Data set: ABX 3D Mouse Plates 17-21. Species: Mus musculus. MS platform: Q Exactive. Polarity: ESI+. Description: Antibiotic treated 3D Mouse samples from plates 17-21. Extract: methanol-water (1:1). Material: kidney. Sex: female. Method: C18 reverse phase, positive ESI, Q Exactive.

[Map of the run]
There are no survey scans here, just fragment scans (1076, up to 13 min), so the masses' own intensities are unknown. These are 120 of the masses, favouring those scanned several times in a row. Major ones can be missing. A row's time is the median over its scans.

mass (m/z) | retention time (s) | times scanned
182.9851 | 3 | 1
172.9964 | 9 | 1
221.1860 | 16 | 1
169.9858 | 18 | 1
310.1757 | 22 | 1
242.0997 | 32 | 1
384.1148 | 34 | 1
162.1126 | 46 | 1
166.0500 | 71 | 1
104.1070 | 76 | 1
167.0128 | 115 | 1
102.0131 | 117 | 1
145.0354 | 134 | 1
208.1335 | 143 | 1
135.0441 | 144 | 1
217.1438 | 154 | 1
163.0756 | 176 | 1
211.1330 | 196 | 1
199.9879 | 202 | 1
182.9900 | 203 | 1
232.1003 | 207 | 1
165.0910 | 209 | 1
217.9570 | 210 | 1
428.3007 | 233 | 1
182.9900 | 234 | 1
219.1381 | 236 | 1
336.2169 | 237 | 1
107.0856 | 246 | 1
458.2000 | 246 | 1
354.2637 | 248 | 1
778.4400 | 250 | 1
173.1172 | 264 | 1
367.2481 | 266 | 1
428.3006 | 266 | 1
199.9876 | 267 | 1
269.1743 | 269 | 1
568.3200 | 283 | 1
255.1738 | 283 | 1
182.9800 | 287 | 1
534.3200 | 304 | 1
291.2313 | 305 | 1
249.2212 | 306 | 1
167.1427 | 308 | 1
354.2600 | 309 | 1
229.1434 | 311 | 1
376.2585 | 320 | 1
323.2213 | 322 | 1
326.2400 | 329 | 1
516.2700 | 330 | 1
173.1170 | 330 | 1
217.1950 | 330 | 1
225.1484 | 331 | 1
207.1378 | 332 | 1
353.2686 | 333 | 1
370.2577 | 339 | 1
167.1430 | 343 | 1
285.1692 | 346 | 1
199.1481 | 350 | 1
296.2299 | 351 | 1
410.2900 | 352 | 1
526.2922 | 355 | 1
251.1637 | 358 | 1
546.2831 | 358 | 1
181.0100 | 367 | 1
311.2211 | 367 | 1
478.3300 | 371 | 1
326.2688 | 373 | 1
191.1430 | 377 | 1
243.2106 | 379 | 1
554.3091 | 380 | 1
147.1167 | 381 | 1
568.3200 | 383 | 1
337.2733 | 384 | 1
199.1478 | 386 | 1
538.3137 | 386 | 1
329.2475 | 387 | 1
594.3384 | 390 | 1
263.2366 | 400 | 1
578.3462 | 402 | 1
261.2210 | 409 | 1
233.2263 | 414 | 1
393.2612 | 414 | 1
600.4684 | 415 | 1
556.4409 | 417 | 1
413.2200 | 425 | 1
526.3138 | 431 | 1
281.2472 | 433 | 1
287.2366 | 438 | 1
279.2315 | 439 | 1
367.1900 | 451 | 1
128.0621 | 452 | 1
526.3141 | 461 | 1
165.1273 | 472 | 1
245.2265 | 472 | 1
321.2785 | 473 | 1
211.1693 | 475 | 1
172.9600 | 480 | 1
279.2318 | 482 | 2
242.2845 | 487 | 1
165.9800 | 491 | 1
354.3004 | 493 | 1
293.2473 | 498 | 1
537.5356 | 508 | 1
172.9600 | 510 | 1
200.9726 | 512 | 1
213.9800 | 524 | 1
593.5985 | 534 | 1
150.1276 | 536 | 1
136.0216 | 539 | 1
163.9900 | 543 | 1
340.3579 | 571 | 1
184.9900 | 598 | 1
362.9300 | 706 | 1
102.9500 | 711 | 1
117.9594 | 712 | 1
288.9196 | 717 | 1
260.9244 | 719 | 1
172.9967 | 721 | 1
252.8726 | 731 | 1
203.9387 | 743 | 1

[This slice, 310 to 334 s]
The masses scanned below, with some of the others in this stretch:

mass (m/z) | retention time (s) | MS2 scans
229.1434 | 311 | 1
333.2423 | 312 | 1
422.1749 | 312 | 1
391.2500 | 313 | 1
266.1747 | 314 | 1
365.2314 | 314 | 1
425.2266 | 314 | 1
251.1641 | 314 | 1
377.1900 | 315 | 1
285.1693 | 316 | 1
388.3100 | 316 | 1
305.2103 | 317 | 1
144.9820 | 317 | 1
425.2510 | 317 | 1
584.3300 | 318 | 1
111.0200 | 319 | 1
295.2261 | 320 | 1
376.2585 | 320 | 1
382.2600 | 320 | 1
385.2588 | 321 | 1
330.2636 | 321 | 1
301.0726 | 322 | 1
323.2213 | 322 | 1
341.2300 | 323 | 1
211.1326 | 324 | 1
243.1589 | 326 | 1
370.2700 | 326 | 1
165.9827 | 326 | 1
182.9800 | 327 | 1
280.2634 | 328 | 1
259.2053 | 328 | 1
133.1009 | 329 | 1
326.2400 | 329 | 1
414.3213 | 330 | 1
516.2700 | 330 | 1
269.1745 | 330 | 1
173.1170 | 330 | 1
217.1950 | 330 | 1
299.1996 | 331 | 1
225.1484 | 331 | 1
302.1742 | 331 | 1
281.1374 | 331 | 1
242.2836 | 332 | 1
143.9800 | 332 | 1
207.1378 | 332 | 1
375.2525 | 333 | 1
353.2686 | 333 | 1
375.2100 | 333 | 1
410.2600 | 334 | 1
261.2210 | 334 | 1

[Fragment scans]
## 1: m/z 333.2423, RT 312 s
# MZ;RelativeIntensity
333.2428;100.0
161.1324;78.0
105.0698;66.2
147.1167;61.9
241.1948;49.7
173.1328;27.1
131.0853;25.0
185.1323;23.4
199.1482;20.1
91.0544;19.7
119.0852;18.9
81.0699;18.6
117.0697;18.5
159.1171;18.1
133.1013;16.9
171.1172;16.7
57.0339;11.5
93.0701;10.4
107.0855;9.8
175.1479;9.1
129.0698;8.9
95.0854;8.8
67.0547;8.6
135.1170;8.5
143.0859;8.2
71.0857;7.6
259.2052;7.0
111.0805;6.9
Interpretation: Level 3: related to the [M+H]+ ion of a known compound, CC1=CC(=O)C(=O)C(C)CC(CO)C(C)CC2C=C(C)C2CC1, with +CH2 (+14.0157 Da). So [M+H]+ of C21H32O3. The formula is firmer than the structure.
Fragment ions: 67.0547 C5H7+; 81.0699 C6H9+; 91.0544 C7H7+; 93.0701 C7H9+; 95.0854 C7H11+; 105.0698 C8H9+; 107.0855 C8H11+; 111.0805 C7H11O+; 117.0697 C9H9+; 119.0852 C9H11+; 131.0853 C10H11+; 133.1013 C10H13+; 135.1170 C10H15+; 143.0859 C11H11+; 147.1167 C11H15+; 159.1171 C12H15+; 161.1324 C12H17+; 171.1172 C13H15+; 173.1328 C13H17+; 175.1479 C13H19+; 185.1323 C14H17+; 199.1482 C15H19+; 241.1948 C18H25+; 333.2428 precursor

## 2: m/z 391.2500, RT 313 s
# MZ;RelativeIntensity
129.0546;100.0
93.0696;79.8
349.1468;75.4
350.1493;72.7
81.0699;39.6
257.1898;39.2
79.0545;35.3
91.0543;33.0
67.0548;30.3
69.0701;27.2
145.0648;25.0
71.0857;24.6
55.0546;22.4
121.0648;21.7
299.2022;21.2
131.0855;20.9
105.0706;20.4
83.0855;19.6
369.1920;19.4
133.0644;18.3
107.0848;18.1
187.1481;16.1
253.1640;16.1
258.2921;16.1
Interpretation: Low-mass fragments fit 131.0855 C10H11+, 129.0546 C6H9O3+, 121.0648 C8H9O+, 93.0696 C7H9+, 91.0543 C7H7+, 83.0855 C6H11+, 81.0699 C6H9+, 79.0545 C6H7+, 71.0857 C5H11+, 69.0701 C5H9+, 67.0548 C5H7+, 55.0546 C4H7+. Often a marker: 91.0543 (benzyl or tropylium); isomers are possible. No confident formula. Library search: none.

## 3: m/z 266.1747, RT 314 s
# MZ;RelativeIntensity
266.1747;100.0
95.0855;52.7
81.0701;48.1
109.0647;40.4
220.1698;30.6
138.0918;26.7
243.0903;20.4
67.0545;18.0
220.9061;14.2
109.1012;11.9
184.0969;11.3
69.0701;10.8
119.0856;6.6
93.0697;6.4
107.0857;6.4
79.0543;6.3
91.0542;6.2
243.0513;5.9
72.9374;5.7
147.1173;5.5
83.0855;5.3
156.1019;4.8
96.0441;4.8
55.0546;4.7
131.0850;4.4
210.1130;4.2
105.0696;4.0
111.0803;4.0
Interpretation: Ion formula C15H24NO3+; adduct and structure open.
Fragment ions: 55.0546 C4H7+; 67.0545 C5H7+; 69.0701 C5H9+; 79.0543 C6H7+; 81.0701 C6H9+; 83.0855 C6H11+; 91.0542 C7H7+; 93.0697 C7H9+; 95.0855 C7H11+; 96.0441 C5H6NO+; 105.0696 C8H9+; 107.0857 C8H11+; 109.0647 C7H9O+; 109.1012 C8H13+; 111.0803 C7H11O+; 119.0856 C9H11+; 131.0850 C10H11+; 138.0918 C8H12NO+; 147.1173 C11H15+; 156.1019 C8H14NO2+; 184.0969 C9H14NO3+; 210.1130 C11H16NO3+; 220.1698 C14H22NO+; 266.1747 precursor

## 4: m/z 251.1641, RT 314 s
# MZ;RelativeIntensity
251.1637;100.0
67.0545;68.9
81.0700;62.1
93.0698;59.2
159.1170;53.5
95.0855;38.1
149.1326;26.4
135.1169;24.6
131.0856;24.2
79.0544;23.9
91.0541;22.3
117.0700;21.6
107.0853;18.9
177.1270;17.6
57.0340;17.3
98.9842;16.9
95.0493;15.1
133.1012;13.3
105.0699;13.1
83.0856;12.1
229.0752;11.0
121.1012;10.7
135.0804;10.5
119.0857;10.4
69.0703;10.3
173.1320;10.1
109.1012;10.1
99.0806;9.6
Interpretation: Ion formula C15H23O3+; adduct and structure open.
Fragment ions: 57.0340 C3H5O+; 67.0545 C5H7+; 69.0703 C5H9+; 79.0544 C6H7+; 81.0700 C6H9+; 83.0856 C6H11+; 91.0541 C7H7+; 93.0698 C7H9+; 95.0493 C6H7O+; 95.0855 C7H11+; 99.0806 C6H11O+; 105.0699 C8H9+; 107.0853 C8H11+; 109.1012 C8H13+; 117.0700 C9H9+; 119.0857 C9H11+; 121.1012 C9H13+; 131.0856 C10H11+; 133.1012 C10H13+; 135.0804 C9H11O+; 135.1169 C10H15+; 149.1326 C11H17+; 159.1170 C12H15+; 173.1320 C13H17+; 177.1270 C12H17O+; 251.1637 precursor

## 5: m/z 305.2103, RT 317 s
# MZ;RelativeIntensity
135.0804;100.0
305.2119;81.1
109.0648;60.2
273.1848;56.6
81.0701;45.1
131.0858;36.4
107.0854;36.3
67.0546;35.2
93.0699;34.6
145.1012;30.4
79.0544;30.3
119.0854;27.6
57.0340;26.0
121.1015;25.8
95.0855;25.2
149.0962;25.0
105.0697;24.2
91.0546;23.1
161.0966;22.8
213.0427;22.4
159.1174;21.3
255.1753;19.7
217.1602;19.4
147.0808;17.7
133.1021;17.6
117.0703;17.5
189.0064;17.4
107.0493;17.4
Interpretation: Ion formula C19H29O3+; adduct and structure open.
Fragment ions: 57.0340 C3H5O+; 67.0546 C5H7+; 79.0544 C6H7+; 81.0701 C6H9+; 91.0546 C7H7+; 93.0699 C7H9+; 95.0855 C7H11+; 105.0697 C8H9+; 107.0493 C7H7O+; 107.0854 C8H11+; 109.0648 C7H9O+; 117.0703 C9H9+; 119.0854 C9H11+; 121.1015 C9H13+; 131.0858 C10H11+; 133.1021 C10H13+; 135.0804 C9H11O+; 145.1012 C11H13+; 147.0808 C10H11O+; 149.0962 C10H13O+; 159.1174 C12H15+; 161.0966 C11H13O+; 255.1753 C18H23O+; 273.1848 C18H25O2+; 305.2119 precursor

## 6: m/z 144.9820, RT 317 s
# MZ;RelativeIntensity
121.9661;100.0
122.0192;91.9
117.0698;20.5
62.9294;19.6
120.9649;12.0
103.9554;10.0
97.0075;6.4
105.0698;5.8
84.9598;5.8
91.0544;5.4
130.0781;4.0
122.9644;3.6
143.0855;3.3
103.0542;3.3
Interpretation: Likely inorganic or metal-containing ion.

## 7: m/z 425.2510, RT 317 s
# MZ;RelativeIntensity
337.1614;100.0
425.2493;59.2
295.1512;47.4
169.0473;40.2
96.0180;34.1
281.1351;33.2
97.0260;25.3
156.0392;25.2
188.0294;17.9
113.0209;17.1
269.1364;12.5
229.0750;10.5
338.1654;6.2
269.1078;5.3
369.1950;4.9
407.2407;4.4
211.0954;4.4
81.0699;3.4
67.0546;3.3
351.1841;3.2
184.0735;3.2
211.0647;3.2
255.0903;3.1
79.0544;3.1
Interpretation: C21H38NaO7+; most likely C21H38O7 as [M+Na]+. No structure assigned.
Fragment ions: 97.0260 C3H6NaO2+; 113.0209 C3H6NaO3+; 169.0473 C6H10NaO4+; 269.1364 C12H22NaO5+; 281.1351 C13H22NaO5+; 295.1512 C14H24NaO5+; 337.1614 C16H26NaO6+; 407.2407 C21H36NaO6+; 425.2493 precursor

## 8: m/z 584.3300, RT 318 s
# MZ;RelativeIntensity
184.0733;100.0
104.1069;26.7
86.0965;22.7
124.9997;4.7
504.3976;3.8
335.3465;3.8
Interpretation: Low-mass fragments fit 104.1069 C5H14NO+, 86.0965 C5H12N+. Often a marker: 104.1069 (choline); isomers are possible. No confident formula. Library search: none.

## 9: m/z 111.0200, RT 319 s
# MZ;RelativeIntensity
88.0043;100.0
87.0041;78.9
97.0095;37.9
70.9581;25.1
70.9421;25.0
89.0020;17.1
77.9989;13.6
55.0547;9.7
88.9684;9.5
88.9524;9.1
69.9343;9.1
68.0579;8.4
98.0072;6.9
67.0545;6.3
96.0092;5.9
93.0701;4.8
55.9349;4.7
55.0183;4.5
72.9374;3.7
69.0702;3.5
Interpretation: No confident formula. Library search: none.

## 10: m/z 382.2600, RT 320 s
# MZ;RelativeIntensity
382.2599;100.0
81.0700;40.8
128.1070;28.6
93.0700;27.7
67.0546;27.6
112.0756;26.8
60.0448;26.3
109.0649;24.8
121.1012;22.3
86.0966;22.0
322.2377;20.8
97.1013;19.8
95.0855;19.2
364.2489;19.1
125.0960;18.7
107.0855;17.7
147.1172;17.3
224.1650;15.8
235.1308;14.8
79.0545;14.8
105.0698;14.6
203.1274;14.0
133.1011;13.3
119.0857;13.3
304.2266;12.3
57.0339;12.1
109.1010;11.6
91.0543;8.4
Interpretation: Ion formula probably C21H36NO5+. This scan alone may not settle the call.
Fragment ions: 57.0339 C3H5O+; 60.0448 C2H6NO+; 67.0546 C5H7+; 79.0545 C6H7+; 81.0700 C6H9+; 86.0966 C5H12N+; 91.0543 C7H7+; 93.0700 C7H9+; 95.0855 C7H11+; 97.1013 C7H13+; 105.0698 C8H9+; 107.0855 C8H11+; 109.0649 C7H9O+; 109.1010 C8H13+; 112.0756 C6H10NO+; 119.0857 C9H11+; 121.1012 C9H13+; 125.0960 C8H13O+; 128.1070 C7H14NO+; 133.1011 C10H13+; 147.1172 C11H15+; 203.1274 C10H19O4+; 224.1650 C13H22NO2+; 304.2266 C19H30NO2+; 322.2377 C19H32NO3+; 364.2489 C21H34NO4+; 382.2599 precursor

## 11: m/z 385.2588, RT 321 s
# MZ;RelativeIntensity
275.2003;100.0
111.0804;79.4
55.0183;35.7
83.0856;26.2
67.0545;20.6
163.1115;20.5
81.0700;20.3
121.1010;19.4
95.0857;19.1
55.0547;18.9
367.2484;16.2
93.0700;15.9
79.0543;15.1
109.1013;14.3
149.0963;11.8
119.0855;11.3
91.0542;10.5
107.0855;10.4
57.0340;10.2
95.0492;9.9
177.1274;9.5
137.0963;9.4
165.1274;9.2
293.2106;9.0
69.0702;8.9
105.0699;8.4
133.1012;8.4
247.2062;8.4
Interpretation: C21H37O6+; most likely C21H36O6 as [M+H]+. No structure assigned.
Fragment ions: 55.0183 C3H3O+; 55.0547 C4H7+; 57.0340 C3H5O+; 67.0545 C5H7+; 69.0702 C5H9+; 79.0543 C6H7+; 81.0700 C6H9+; 83.0856 C6H11+; 91.0542 C7H7+; 93.0700 C7H9+; 95.0492 C6H7O+; 95.0857 C7H11+; 105.0699 C8H9+; 107.0855 C8H11+; 109.1013 C8H13+; 111.0804 C7H11O+; 119.0855 C9H11+; 121.1010 C9H13+; 133.1012 C10H13+; 137.0963 C9H13O+; 149.0963 C10H13O+; 163.1115 C11H15O+; 165.1274 C11H17O+; 177.1274 C12H17O+; 247.2062 C17H27O+; 275.2003 C18H27O2+; 293.2106 C18H29O3+; 367.2484 C21H35O5+

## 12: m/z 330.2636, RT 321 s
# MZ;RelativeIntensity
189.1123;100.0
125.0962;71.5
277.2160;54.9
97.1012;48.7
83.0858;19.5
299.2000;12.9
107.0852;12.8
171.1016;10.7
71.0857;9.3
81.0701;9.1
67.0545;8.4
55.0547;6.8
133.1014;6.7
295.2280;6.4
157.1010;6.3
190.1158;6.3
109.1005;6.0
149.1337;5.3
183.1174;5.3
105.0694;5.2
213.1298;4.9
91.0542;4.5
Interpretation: C18H36NO4+; most likely C18H32O4 as [M+NH4]+. No structure assigned.
Ranked candidates for C18H32O4 [M+NH4]+: 9-[(Z)-non-2-enoxy]-9-oxononanoic acid, CCCCCCC=CCOC(=O)CCCCCCCC(=O)O: 0.49; none of these: 0.51
Fragment ions: 55.0547 C4H7+; 67.0545 C5H7+; 71.0857 C5H11+; 81.0701 C6H9+; 83.0858 C6H11+; 91.0542 C7H7+; 97.1012 C7H13+; 105.0694 C8H9+; 107.0852 C8H11+; 109.1005 C8H13+; 125.0962 C8H13O+; 133.1014 C10H13+; 157.1010 C12H13+; 171.1016 C9H15O3+; 189.1123 C9H17O4+; 277.2160 C18H29O2+

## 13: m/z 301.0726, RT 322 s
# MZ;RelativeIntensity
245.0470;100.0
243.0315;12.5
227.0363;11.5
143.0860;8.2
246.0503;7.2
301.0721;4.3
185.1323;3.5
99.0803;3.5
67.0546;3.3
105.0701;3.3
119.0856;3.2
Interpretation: Low-mass fragments fit 143.0860 C11H11+. Tentative formulas, best first: C16H14ClN2O2+, score 0.10. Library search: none.

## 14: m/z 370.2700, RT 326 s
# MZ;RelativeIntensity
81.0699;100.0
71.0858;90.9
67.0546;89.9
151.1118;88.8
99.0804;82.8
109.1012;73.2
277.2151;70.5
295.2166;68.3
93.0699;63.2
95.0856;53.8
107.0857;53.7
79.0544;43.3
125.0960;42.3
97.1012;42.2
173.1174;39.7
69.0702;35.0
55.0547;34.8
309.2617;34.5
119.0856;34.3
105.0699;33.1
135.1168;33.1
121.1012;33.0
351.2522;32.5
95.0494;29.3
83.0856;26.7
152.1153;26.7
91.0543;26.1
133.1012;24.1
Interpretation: Formula only (level 4): C19H35N3O4, [M+H]+.
Fragment ions: 55.0547 C4H7+; 67.0546 C5H7+; 69.0702 C5H9+; 71.0858 C5H11+; 79.0544 C6H7+; 81.0699 C6H9+; 83.0856 C6H11+; 91.0543 C7H7+; 93.0699 C7H9+; 95.0494 C6H7O+; 95.0856 C7H11+; 97.1012 C7H13+; 99.0804 C6H11O+; 105.0699 C8H9+; 107.0857 C8H11+; 109.1012 C8H13+; 119.0856 C9H11+; 121.1012 C9H13+; 125.0960 C8H13O+; 133.1012 C10H13+; 135.1168 C10H15+; 151.1118 C10H15O+; 173.1174 C9H17O3+; 277.2151 C16H27N3O+•; 351.2522 C19H33N3O3+•

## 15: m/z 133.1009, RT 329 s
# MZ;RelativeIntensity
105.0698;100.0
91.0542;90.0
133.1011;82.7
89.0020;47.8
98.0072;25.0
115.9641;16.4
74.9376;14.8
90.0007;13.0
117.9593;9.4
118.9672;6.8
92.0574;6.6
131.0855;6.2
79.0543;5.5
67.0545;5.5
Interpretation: Ion formula C10H13+; adduct and structure open.
Fragment ions: 67.0545 C5H7+; 79.0543 C6H7+; 91.0542 C7H7+; 105.0698 C8H9+; 133.1011 precursor

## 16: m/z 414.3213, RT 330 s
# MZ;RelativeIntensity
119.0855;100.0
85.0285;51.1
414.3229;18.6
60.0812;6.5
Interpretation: Fragments are those of a acylcarnitine. Mass fits CAR 16:1;O, C23H43NO5, as [M+H]+.
Fragment ions: 60.0812 C3H10N+; 85.0285 C4H5O2+; 119.0855 C9H11+; 414.3229 precursor

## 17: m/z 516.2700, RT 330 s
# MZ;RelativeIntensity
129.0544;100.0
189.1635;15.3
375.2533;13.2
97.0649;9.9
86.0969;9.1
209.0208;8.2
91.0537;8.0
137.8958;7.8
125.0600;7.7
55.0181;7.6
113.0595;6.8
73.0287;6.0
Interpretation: Ion formula probably C25H43NO8P+.
Fragment ions: 55.0181 C3H3O+; 73.0287 C3H5O2+; 86.0969 C5H12N+; 91.0537 C7H7+; 97.0649 C6H9O+; 113.0595 C6H9O2+; 125.0600 C7H9O2+; 129.0544 C6H9O3+; 189.1635 C14H21+; 209.0208 C6H10O6P+; 375.2533 C23H35O4+

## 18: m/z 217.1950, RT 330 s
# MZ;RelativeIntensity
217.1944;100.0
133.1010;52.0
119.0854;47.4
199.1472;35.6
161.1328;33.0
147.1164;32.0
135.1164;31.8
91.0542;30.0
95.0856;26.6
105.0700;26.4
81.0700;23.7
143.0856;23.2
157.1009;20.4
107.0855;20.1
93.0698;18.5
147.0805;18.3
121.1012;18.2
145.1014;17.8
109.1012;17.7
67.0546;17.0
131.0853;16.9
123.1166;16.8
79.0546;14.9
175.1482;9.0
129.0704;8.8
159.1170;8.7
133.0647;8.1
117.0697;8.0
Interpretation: Ion formula C16H25+; adduct and structure open.
Fragment ions: 67.0546 C5H7+; 79.0546 C6H7+; 81.0700 C6H9+; 91.0542 C7H7+; 93.0698 C7H9+; 95.0856 C7H11+; 105.0700 C8H9+; 107.0855 C8H11+; 109.1012 C8H13+; 117.0697 C9H9+; 119.0854 C9H11+; 121.1012 C9H13+; 123.1166 C9H15+; 131.0853 C10H11+; 133.1010 C10H13+; 135.1164 C10H15+; 145.1014 C11H13+; 147.1164 C11H15+; 159.1170 C12H15+; 161.1328 C12H17+; 175.1482 C13H19+; 217.1944 precursor

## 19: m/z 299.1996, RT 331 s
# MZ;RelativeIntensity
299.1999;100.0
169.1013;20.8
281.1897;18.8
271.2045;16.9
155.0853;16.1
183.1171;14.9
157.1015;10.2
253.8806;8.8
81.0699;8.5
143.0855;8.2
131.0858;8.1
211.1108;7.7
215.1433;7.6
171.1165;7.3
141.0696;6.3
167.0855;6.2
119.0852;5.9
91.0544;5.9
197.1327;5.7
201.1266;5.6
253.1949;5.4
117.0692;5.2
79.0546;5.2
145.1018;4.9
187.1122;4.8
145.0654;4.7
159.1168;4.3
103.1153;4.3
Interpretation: [M+H-H2O]+ of C20H28O3; best candidate, uncertain: 15-deoxy-PGJ2, CCCCCC=CC=C1C(=O)C=CC1CC=CCCCC(=O)O.
Ranked candidates for C20H28O3 [M+H-H2O]+: 15-deoxy-PGJ2, CCCCCC=CC=C1C(=O)C=CC1CC=CCCCC(=O)O: 0.67; 15-deoxy-Delta(12,14)-prostaglandin A2, CCCCCC=CC=C1C=CC(=O)C1CC=CCCCC(=O)O: 0.05; 8-deoxy-J2-IsoP, CCCCCC1C(=O)C=CC1=CC=CCC=CCCCC(=O)O: 0.04; 12-deoxy-J2-IsoP, CCCCCC=CCC=CC=C1C(=O)C=CC1CCCC(=O)O: 0.03; none of these: 0.21
Fragment ions: 79.0546 C6H7+; 81.0699 C6H9+; 91.0544 C7H7+; 117.0692 C9H9+; 119.0852 C9H11+; 131.0858 C10H11+; 141.0696 C11H9+; 143.0855 C11H11+; 145.0654 C10H9O+; 145.1018 C11H13+; 155.0853 C12H11+; 157.1015 C12H13+; 159.1168 C12H15+; 167.0855 C13H11+; 169.1013 C13H13+; 171.1165 C13H15+; 183.1171 C14H15+; 187.1122 C13H15O+; 197.1327 C15H17+; 201.1266 C14H17O+; 211.1108 C15H15O+; 215.1433 C15H19O+; 253.1949 C19H25+; 281.1897 C20H25O+; 299.1999 precursor

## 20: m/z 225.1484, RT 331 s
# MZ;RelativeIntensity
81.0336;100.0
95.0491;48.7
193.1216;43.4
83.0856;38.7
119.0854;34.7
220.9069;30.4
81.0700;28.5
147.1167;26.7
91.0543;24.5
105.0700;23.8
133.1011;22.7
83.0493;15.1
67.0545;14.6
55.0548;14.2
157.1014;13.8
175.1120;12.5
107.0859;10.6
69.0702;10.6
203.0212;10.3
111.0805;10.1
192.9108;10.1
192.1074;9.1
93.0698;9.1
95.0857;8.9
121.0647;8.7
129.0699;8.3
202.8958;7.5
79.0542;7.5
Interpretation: C13H21O3+; most likely C13H20O3 as [M+H]+. No structure assigned.
Ranked candidates for C13H20O3 [M+H]+: methyl 8-(furan-2-yl)octanoate, COC(=O)CCCCCCCc1ccco1: 0.28; 1-(furan-2-yl)-6-methoxy-6-methylheptan-3-one, COC(C)(C)CCC(=O)CCc1ccco1: 0.04; none of these: 0.68
Fragment ions: 55.0548 C4H7+; 67.0545 C5H7+; 69.0702 C5H9+; 79.0542 C6H7+; 81.0336 C5H5O+; 81.0700 C6H9+; 83.0493 C5H7O+; 83.0856 C6H11+; 91.0543 C7H7+; 93.0698 C7H9+; 95.0491 C6H7O+; 95.0857 C7H11+; 105.0700 C8H9+; 107.0859 C8H11+; 111.0805 C7H11O+; 119.0854 C9H11+; 121.0647 C8H9O+; 129.0699 C10H9+; 133.1011 C10H13+; 147.1167 C11H15+; 157.1014 C12H13+; 175.1120 C12H15O+; 193.1216 C12H17O2+

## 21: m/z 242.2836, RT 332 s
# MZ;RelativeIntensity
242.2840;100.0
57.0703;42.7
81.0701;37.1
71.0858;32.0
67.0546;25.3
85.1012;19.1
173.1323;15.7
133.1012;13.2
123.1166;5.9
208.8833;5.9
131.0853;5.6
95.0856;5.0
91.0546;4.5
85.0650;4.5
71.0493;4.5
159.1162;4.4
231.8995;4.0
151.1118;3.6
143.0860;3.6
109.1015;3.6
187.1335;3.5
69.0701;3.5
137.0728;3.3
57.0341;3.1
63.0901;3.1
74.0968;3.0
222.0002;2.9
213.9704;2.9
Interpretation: Ion formula C16H36N+; adduct and structure open.

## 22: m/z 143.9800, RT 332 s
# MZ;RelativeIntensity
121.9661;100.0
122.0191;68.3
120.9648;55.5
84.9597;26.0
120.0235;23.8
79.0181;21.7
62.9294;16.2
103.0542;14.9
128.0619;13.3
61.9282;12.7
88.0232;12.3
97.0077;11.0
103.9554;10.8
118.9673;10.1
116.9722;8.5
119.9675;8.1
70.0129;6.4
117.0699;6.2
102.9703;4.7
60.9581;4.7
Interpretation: Likely inorganic or metal-containing ion.

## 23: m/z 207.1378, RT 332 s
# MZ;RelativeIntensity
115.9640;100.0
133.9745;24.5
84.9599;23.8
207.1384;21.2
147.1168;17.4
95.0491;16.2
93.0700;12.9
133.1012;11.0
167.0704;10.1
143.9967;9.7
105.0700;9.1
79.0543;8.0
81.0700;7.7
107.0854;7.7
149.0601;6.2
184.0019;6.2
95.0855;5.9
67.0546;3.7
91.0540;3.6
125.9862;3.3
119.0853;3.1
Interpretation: Ion formula probably C13H19O2+. Much of the strong signal is not assigned to this ion.

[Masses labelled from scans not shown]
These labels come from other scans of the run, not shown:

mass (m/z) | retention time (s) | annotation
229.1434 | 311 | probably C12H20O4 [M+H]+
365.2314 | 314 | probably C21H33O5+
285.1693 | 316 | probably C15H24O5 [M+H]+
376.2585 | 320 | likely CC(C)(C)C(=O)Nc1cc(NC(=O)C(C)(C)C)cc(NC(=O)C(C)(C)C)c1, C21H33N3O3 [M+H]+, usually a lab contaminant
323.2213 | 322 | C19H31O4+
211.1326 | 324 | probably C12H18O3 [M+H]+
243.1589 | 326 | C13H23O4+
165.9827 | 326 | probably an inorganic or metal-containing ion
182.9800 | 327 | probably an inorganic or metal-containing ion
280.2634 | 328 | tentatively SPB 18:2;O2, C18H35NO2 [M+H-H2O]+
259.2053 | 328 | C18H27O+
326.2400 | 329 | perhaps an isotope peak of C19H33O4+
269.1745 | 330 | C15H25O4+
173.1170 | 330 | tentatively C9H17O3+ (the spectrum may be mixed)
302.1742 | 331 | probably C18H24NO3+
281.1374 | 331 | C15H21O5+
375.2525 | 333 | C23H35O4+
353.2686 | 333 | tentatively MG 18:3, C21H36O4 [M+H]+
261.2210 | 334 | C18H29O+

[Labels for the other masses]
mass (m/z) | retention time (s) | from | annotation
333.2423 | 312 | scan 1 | probably C21H32O3 [M+H]+
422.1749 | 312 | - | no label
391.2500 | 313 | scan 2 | no label
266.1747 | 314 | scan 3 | C15H24NO3+
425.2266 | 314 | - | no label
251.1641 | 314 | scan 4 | C15H23O3+
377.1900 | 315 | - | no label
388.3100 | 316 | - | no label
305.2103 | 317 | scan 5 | C19H29O3+
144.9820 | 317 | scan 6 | probably an inorganic or metal-containing ion
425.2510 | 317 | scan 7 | probably C21H38O7 [M+Na]+
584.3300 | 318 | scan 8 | no label
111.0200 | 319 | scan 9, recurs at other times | no label (perhaps background, or a peak's tail)
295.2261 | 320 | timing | probably [M+H-H2O]+ of the molecule that gives 330.2636 (C18H32O4)
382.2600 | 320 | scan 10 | tentatively C21H36NO5+
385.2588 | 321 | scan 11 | probably C21H36O6 [M+H]+
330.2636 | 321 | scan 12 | probably C18H32O4 [M+NH4]+
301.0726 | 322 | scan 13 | no label
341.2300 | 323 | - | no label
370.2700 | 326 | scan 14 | probably C19H35N3O4 [M+H]+
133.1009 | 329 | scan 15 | C10H13+
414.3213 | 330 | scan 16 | CAR 16:1;O, C23H43NO5 [M+H]+
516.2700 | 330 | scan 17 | tentatively C25H43NO8P+
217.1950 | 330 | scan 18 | C16H25+
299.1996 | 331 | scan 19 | tentatively 15-deoxy-PGJ2, C20H28O3 [M+H-H2O]+
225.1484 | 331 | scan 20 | probably C13H20O3 [M+H]+
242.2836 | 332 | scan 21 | probably C16H36N+
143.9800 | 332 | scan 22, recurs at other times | probably an inorganic or metal-containing ion (perhaps background, or a peak's tail)
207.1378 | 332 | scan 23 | tentatively C13H19O2+ (the spectrum may be mixed)
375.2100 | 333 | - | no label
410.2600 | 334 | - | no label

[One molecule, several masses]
- At 321 s, 2 masses probably come from one molecule, C18H32O4: 330.2636 [M+NH4]+ and 295.2261 [M+H-H2O]+.